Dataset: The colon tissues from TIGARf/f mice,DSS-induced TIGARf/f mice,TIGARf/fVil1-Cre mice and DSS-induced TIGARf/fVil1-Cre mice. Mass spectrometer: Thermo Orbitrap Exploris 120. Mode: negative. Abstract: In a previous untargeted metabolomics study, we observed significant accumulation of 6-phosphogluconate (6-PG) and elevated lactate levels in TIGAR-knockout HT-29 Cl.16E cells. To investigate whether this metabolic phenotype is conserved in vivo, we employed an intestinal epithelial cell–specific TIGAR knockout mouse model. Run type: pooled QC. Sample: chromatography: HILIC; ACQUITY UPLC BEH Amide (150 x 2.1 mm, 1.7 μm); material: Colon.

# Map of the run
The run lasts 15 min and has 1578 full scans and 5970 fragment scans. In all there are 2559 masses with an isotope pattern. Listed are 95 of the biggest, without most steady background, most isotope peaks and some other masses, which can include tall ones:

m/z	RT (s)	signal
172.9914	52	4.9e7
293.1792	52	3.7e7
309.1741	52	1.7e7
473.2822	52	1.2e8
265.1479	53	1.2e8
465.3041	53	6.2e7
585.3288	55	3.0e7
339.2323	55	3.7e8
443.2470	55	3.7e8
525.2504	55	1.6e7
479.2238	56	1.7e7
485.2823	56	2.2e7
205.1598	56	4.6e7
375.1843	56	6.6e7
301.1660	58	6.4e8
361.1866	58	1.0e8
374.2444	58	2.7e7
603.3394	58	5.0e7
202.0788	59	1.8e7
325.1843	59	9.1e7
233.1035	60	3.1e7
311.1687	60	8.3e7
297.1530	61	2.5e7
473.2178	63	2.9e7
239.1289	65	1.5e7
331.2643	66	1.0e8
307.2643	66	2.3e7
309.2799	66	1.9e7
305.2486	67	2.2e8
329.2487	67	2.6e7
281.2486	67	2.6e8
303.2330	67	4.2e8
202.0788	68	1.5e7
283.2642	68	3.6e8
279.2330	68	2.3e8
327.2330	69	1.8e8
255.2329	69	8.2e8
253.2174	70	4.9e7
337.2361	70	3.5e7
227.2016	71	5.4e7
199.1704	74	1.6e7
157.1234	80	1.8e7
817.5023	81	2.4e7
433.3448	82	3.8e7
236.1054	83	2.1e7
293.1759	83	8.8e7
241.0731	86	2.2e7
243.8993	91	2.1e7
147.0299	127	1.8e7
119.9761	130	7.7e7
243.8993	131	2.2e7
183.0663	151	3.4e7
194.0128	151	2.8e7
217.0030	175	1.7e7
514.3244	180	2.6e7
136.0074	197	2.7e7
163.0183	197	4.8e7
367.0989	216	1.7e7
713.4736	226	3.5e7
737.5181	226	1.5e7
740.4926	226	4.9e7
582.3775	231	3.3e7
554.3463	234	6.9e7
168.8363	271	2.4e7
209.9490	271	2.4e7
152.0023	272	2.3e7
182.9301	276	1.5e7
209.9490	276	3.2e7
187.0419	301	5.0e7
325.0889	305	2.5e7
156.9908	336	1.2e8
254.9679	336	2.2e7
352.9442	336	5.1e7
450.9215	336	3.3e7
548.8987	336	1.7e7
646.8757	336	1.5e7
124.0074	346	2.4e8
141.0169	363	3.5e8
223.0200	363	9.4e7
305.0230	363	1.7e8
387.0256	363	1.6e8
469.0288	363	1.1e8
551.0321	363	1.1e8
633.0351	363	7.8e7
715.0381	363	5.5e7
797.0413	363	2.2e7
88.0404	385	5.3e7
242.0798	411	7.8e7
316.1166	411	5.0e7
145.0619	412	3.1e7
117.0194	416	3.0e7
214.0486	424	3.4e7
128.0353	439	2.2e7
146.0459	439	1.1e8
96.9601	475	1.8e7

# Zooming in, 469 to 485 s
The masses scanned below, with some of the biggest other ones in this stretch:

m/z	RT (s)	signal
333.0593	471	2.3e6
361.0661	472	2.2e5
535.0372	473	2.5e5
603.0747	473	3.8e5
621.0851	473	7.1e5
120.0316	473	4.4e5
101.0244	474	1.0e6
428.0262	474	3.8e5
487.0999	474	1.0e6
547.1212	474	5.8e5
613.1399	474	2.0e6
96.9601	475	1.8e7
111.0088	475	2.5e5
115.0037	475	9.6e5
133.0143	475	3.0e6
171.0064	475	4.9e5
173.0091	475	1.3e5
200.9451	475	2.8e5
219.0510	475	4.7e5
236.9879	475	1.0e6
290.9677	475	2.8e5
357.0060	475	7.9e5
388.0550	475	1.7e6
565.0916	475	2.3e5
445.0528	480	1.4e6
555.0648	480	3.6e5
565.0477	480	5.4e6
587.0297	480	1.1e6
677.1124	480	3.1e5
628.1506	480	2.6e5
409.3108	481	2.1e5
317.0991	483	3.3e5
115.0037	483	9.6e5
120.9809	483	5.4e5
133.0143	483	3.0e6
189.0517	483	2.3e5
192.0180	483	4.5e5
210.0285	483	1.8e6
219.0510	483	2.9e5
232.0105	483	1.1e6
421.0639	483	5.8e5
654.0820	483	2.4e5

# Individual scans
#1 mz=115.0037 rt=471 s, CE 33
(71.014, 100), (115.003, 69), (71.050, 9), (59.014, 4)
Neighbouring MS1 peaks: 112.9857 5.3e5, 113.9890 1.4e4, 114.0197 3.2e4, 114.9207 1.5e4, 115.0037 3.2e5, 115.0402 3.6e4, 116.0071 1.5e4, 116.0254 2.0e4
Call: Ion formula C4H3O4-; adduct and structure open.
Peak assignments: 59.014: C2H3O2- loss of C2O2; 71.014: C3H3O2- loss of CO2; 115.003: C4H3O4- precursor

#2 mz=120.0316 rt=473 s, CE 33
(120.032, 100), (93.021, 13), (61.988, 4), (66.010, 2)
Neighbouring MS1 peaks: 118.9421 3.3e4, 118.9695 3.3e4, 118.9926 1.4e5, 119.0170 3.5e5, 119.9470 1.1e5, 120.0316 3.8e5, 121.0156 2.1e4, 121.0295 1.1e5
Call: Ion formula C4H2N5-; adduct and structure open.

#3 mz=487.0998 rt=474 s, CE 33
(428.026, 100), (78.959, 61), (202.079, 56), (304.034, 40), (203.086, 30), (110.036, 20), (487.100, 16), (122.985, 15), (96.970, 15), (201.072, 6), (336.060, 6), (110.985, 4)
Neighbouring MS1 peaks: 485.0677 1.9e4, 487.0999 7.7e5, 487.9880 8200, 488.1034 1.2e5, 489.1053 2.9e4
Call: Formula C14H26N4O11P2, ion [M-H]-. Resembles Citicoline (C[N+](C)(C)CCOP(=O)([O-])OP(=O)(O)OCC1OC(n2ccc(N)nc2=O)C(O)C1O) but not peak for peak; possibly an isomer. (Nucleosides, nucleotides, and analogues > Pyrimidine nucleotides).
Peak assignments: 78.959: O3P-; 96.970: H2O4P-; 110.036: C4H4N3O-; 110.985: CH4O4P-; 122.985: C2H4O4P-; 304.034: C9H11N3O7P- loss of C5H14NO4P; 336.060: C10H15N3O8P- loss of C4H10NO3P; 428.026: C11H16N3O11P2- loss of C3H9N; 487.100: C14H25N4O11P2- precursor

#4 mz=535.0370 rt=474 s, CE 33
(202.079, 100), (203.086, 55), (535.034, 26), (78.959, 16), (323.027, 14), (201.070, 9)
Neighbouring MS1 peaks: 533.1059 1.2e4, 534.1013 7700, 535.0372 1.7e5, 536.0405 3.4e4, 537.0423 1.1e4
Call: C14H21N2O16P2-; most likely C14H22N2O16P2 as [M-H]-. No structure assigned. Likely class: Pyrimidine nucleotides.
Structure candidates for C14H22N2O16P2 [M-H]-, most likely first: UDP-xylose, O=c1nc(O)ccn1C1OC(COP(=O)(O)OP(=O)(O)OC2OCC(O)C(O)C2O)C(O)C1O (0.29); O=c1ccn(C2OC(COP(=O)(O)OP(=O)(O)OC3OC(CO)C(O)C3O)C(O)C2O)c(=O)[nH]1 (0.22); Uridine 5'-(alpha-apio-furanosyl pyrophosphate), O=c1ccn(C2OC(COP(=O)(O)OP(=O)(O)OC3OCC(O)(CO)C3O)C(O)C2O)c(=O)[nH]1 (0.06); O=c1ccn(C2OC(COP(=O)(O)OP(=O)(O)OCC3OC(O)C(O)C3O)C(O)C2O)c(=O)[nH]1 (0.05); something else (0.38)
Peak assignments: 78.959: O3P-; 323.027: C13H9NO9-•; 535.034: C14H21N2O16P2- precursor

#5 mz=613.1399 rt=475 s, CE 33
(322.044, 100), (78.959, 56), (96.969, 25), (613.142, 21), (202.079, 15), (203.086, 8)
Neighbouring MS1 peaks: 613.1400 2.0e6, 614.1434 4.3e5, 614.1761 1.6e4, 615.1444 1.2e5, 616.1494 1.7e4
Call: Likely CMP-N-acetyl-beta-neuraminate, CC(=O)NC1C(O)CC(OP(=O)(O)OCC2OC(n3ccc(N)nc3=O)C(O)C2O)(C(=O)O)OC1C(O)C(O)CO (C20H31N4O16P, [M-H]-). Likely class: Pyrimidine nucleotides.
Structure candidates for C20H31N4O16P [M-H]-, most likely first: CMP-N-acetyl-beta-neuraminate, CC(=O)NC1C(O)CC(OP(=O)(O)OCC2OC(n3ccc(N)nc3=O)C(O)C2O)(C(=O)O)OC1C(O)C(O)CO (0.75); something else (0.25)
Peak assignments: 78.959: O3P- metaphosphate; 96.969: H2O4P- dihydrogen phosphate; 322.044: C9H13N3O8P-; 613.142: C20H30N4O16P- precursor

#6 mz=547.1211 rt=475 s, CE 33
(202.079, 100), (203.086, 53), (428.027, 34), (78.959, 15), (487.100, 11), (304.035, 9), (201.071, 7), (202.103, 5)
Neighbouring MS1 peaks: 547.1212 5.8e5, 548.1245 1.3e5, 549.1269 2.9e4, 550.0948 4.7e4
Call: Elutes with scan 3, and together they fit one molecule, C14H26N4O11P2, as [M-H]- there and [M+CH3COO]- here. That would make the ion C16H29N4O13P2-.
Peak assignments: 78.959: O3P-; 304.035: C7H16NO8P2-; 428.027: C11H16N3O11P2- loss of C5H13NO2; 487.100: C14H25N4O11P2- loss of C2H4O2

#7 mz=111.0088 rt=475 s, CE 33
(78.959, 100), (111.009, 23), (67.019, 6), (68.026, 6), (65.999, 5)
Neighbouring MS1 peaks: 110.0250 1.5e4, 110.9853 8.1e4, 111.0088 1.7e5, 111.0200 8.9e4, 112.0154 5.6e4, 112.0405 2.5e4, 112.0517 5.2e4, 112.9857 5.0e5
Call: C5H3O3-; most likely C5H4O3 as [M-H]-. No structure assigned. The spectrum may be mixed.

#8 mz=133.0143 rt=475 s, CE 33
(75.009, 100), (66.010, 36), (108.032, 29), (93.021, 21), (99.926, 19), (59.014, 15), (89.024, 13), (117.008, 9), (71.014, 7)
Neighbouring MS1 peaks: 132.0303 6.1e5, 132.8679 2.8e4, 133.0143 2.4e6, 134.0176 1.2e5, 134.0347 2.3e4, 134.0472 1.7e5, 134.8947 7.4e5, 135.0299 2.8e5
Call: C4H5O5-; most likely C4H6O5 as [M-H]-. No structure assigned.
Structure candidates for C4H6O5 [M-H]-, most likely first: (2-hydroxyacetyl) 2-hydroxyacetate, O=C(CO)OC(=O)CO (0.05); Diglycolic acid, O=C(O)COCC(=O)O (0.05); something else (0.90)
Peak assignments: 59.014: C2H3O2- loss of C2H2O3; 71.014: C3H3O2- loss of CH2O3; 75.009: C2H3O3- loss of C2H2O2; 89.024: C3H5O3- loss of CO2

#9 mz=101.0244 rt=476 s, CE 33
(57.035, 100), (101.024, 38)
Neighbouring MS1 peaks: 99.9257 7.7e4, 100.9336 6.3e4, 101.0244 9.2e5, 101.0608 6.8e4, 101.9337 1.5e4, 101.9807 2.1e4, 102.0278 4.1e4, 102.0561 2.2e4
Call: Ion formula C4H5O3-; adduct and structure open. This scan alone may not settle the call.
Peak assignments: 57.035: C3H5O- loss of CO2; 101.024: C4H5O3- precursor

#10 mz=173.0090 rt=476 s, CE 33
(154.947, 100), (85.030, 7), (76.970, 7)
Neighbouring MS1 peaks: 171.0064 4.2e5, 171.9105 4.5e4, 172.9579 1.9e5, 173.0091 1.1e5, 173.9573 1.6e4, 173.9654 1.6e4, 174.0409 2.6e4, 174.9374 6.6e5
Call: Ion formula C6H5O6-; adduct and structure open. Much of the strong signal is not assigned to this ion. The spectrum may be mixed.

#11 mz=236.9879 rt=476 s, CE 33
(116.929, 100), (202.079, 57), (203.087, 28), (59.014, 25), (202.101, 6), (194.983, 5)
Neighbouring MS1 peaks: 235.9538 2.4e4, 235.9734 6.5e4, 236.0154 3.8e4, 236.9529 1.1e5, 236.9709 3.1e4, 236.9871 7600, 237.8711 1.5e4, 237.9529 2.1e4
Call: Reads as inorganic or metal-containing ion. This scan alone may not settle the call. The spectrum may be mixed.

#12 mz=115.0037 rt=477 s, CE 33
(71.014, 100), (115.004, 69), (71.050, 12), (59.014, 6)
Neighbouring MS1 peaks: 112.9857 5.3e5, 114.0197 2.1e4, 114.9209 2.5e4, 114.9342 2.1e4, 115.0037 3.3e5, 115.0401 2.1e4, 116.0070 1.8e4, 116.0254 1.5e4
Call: Appears at about the same time as scan 8, and together they fit one molecule, C4H6O5, as [M-H]- there and [M-H-H2O]- here. So this ion is probably C4H3O4-.
Peak assignments: 59.014: C2H3O2- loss of C2O2; 71.014: C3H3O2- loss of CO2; 115.004: C4H3O4- precursor

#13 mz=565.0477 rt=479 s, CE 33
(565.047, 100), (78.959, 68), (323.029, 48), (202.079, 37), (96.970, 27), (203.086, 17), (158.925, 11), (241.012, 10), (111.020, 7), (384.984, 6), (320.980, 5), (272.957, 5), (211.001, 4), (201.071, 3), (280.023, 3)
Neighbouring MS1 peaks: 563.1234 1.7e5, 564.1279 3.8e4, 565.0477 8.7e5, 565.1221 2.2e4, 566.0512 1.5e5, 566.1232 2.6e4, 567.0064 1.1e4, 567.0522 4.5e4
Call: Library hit: Uridine diphosphate glucose; C15H24N2O17P2; [M-H]-; O=c1ccn(C2OC(COP(=O)(O)OP(=O)(O)OC3OC(CO)C(O)C(O)C3O)C(O)C2O)c(=O)[nH]1. A positional isomer or stereoisomer could give the same spectrum. Compound class: Nucleosides, nucleotides, and analogues > Pyrimidine nucleotides.
Peak assignments: 78.959: O3P-; 96.970: H2O4P-; 111.020: C4H3N2O2-; 211.001: C5H8O7P-; 241.012: C6H10O8P-; 272.957: C5H7O9P2-; 280.023: C8H11NO8P-; 323.029: C9H12N2O9P-; 384.984: C9H11N2O11P2- loss of C6H12O6; 565.047: C15H23N2O17P2- precursor

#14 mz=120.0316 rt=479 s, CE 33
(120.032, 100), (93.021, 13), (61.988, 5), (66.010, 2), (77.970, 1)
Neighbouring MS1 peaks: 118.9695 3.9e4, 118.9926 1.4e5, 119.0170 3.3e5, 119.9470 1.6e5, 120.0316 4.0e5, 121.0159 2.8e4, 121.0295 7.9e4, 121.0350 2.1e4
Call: Ion formula C4H2N5-; adduct and structure open.

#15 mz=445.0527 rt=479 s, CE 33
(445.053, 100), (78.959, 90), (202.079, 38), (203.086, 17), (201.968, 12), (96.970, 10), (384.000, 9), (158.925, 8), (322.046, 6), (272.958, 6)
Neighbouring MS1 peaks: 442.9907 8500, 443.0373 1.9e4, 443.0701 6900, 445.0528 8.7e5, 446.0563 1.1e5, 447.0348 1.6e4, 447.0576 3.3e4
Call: Tentative: Cdp-ethanolamine (C11H20N4O11P2, [M-H]-), NCCOP(=O)(O)OP(=O)(O)OCC1OC(n2ccc(N)nc2=O)C(O)C1O, or a close isomer. Class: Pyrimidine nucleotides.
Peak assignments: 78.959: O3P-; 96.970: H2O4P-; 201.968: C2H6NO6P2-; 272.958: C5H7O9P2- loss of C6H12N4O2; 384.000: C9H12N3O10P2- loss of C2H7NO; 445.053: C11H19N4O11P2- precursor

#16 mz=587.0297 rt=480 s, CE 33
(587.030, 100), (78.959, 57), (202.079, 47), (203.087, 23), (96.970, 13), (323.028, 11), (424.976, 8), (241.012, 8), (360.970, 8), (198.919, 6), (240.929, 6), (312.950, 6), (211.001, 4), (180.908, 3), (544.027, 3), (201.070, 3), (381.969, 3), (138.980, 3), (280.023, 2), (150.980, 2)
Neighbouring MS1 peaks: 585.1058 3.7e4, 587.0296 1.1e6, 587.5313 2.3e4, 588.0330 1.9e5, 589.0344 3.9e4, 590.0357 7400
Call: Comes out with scan 13, and the two masses fit one molecule, C15H24N2O17P2, as [M-H]- there and [M+Na-2H]- here. [M+Na-2H]- of C15H24N2O17P2; a weak lead is Uridine diphosphate glucose, O=c1nc(O)ccn1C1OC(COP(=O)(O)OP(=O)(O)OC2OC(CO)C(O)C(O)C2O)C(O)C1O or something close to it. Likely class: Pyrimidine nucleotides. Another ion of the same compound would help confirm this.
Peak assignments: 78.959: O3P-; 96.970: H2O4P-; 138.980: C2H4O5P-; 150.980: C3H4O5P-; 240.929: C2H4NaO8P2-; 587.030: C15H22N2NaO17P2- precursor

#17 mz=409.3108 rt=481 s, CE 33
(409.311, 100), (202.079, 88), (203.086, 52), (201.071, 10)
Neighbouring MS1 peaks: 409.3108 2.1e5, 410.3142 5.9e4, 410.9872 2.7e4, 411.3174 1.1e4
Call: C28H41O2-; most likely C28H42O2 as [M-H]-. No structure assigned.

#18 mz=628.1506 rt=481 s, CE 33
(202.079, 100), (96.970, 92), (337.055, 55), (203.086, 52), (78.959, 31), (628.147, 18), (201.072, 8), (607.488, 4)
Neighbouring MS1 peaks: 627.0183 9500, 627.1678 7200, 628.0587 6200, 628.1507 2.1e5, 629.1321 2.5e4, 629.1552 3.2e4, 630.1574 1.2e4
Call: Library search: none. Formula: undetermined.

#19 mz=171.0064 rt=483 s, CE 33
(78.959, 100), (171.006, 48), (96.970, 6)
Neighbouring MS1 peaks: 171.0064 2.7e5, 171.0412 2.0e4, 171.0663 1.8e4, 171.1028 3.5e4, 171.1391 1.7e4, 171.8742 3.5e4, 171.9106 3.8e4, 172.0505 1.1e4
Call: C3H8O6P-; most likely C3H9O6P as [M-H]-. No structure assigned.
Structure candidates for C3H9O6P [M-H]-, most likely first: Glycerol 3-phosphate, O=P(O)(O)OCC(O)CO (0.41); Glycerol 2-phosphate, O=P(O)(O)OC(CO)CO (0.15); 1,1-dihydroxypropan-2-yl dihydrogen phosphate, CC(OP(=O)(O)O)C(O)O (0.03); something else (0.41)
Peak assignments: 78.959: O3P- loss of C3H8O3; 96.970: H2O4P- loss of C3H6O2; 171.006: C3H8O6P- precursor

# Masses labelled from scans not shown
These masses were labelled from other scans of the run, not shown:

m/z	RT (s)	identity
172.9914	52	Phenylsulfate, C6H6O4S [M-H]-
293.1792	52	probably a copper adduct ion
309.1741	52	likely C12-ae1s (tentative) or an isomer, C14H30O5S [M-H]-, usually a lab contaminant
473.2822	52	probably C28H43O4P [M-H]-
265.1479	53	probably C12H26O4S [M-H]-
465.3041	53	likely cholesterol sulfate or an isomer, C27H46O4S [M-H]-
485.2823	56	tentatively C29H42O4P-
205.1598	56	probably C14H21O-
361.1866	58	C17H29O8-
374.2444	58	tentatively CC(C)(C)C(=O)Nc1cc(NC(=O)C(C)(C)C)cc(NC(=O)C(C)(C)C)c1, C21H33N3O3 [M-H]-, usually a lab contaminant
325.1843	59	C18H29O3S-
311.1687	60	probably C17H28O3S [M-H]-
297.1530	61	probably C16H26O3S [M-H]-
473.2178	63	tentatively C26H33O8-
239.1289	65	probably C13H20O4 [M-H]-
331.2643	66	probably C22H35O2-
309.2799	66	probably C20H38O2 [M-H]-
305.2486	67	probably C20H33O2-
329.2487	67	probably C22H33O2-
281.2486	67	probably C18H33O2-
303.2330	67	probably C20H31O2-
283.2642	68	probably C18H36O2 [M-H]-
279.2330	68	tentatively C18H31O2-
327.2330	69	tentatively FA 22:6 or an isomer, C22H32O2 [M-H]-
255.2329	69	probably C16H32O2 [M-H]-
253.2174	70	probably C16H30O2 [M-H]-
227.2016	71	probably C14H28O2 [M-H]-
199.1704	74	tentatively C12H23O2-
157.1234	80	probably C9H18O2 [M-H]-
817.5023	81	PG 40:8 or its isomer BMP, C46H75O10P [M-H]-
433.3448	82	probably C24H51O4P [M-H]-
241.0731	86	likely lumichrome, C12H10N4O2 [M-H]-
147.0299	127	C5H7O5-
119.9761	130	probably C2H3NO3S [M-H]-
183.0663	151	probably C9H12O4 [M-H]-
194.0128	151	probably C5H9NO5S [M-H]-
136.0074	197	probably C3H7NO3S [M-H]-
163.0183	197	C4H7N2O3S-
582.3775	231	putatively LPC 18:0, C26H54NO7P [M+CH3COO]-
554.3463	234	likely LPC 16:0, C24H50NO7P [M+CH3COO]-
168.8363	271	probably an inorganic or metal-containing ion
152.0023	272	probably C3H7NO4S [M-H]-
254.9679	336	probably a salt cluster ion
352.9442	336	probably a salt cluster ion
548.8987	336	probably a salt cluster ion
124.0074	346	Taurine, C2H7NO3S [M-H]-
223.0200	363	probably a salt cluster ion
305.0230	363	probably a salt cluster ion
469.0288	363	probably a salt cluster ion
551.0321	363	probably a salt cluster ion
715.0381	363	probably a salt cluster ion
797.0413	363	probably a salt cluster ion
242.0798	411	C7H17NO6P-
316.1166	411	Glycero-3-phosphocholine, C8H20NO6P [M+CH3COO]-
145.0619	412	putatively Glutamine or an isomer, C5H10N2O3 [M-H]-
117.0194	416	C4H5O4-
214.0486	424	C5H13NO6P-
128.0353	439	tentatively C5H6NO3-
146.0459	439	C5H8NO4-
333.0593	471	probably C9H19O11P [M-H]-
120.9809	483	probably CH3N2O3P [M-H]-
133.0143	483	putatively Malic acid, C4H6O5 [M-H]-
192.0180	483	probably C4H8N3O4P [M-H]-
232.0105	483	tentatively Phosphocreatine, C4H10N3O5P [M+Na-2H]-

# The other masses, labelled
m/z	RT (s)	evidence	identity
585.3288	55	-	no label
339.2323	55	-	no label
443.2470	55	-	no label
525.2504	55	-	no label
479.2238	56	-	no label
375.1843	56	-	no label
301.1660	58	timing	probably [M-H]- of the molecule that gives 361.1866 (C15H26O6)
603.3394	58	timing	probably [2M-H]- of the molecule that gives 361.1866 (C15H26O6)
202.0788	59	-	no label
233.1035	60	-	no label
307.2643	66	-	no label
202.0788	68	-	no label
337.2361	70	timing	probably [M-H+CH3COONa]- of the molecule that gives 255.2329 (C16H32O2)
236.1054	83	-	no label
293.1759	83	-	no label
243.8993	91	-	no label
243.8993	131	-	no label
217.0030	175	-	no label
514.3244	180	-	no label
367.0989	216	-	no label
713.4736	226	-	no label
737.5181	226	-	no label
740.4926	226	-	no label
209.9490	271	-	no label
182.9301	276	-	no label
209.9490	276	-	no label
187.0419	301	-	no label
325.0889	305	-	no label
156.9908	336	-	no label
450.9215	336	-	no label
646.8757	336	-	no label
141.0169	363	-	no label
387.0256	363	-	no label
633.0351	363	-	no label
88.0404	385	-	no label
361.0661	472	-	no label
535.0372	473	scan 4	probably C14H22N2O16P2 [M-H]-
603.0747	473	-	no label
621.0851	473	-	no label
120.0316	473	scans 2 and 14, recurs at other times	C4H2N5- (perhaps background, or a peak's tail)
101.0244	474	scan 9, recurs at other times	probably C4H5O3- (perhaps background, or a peak's tail)
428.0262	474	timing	probably an in-source fragment of the molecule that gives 487.0999 (tentatively Citicoline or an isomer)
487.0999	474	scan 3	tentatively Citicoline or an isomer, C14H26N4O11P2 [M-H]-
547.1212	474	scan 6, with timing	probably [M+CH3COO]- of the molecule that gives 487.0999 (tentatively Citicoline or an isomer)
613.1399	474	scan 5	likely CMP-N-acetyl-beta-neuraminate, C20H31N4O16P [M-H]-
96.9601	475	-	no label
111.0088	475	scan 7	probably C5H4O3 [M-H]- (the spectrum may be mixed)
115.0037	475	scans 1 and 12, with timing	probably [M-H-H2O]- of the molecule that gives 133.0143 (C4H6O5)
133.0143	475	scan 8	probably C4H6O5 [M-H]-
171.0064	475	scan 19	probably C3H9O6P [M-H]-
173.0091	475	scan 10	probably C6H5O6- (the spectrum may be mixed)
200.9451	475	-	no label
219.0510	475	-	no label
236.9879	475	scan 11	probably an inorganic or metal-containing ion
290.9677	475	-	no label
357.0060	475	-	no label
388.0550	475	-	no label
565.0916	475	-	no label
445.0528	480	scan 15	tentatively Cdp-ethanolamine or an isomer, C11H20N4O11P2 [M-H]-
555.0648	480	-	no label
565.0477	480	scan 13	putatively Uridine diphosphate glucose or an isomer, C15H24N2O17P2 [M-H]-
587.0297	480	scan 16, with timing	probably [M+Na-2H]- of the molecule that gives 565.0477 (putatively Uridine diphosphate glucose or an isomer)
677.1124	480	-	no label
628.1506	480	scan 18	no label
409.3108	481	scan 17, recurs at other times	probably C28H42O2 [M-H]- (perhaps background, or a peak's tail)
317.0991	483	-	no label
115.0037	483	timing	probably [M-H-H2O]- of the molecule that gives 133.0143 (putatively Malic acid)
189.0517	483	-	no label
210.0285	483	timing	probably [M-H]- of the molecule that gives 232.0105 (tentatively Phosphocreatine)
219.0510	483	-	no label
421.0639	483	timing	probably [2M-H]- of the molecule that gives 232.0105 (tentatively Phosphocreatine)
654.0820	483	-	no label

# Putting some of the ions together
- At 58 s, 3 masses probably come from one molecule, C15H26O6: 361.1866 [M+CH3COO]-, 301.1660 [M-H]- and 603.3394 [2M-H]-.
- At 69 s, 2 masses probably come from one molecule, C16H32O2: 255.2329 [M-H]- and 337.2361 [M-H+CH3COONa]-.
- At 474 s, 3 masses probably come from one molecule, tentatively Citicoline or an isomer (C14H26N4O11P2): 487.0999 [M-H]-, 547.1212 [M+CH3COO]- and 428.0262 fragment.
- At 475 s, 2 masses probably come from one molecule, C4H6O5: 133.0143 [M-H]- and 115.0037 [M-H-H2O]-.
- At 480 s, 2 masses probably come from one molecule, putatively Uridine diphosphate glucose or an isomer (C15H24N2O17P2): 565.0477 [M-H]- and 587.0297 [M+Na-2H]-.
- At 483 s, 2 masses probably come from one molecule, putatively Malic acid (C4H6O5): 133.0143 [M-H]- and 115.0037 [M-H-H2O]-.
- At 483 s, 3 masses probably come from one molecule, tentatively Phosphocreatine (C4H10N3O5P): 232.0105 [M+Na-2H]-, 210.0285 [M-H]- and 421.0639 [2M-H]-.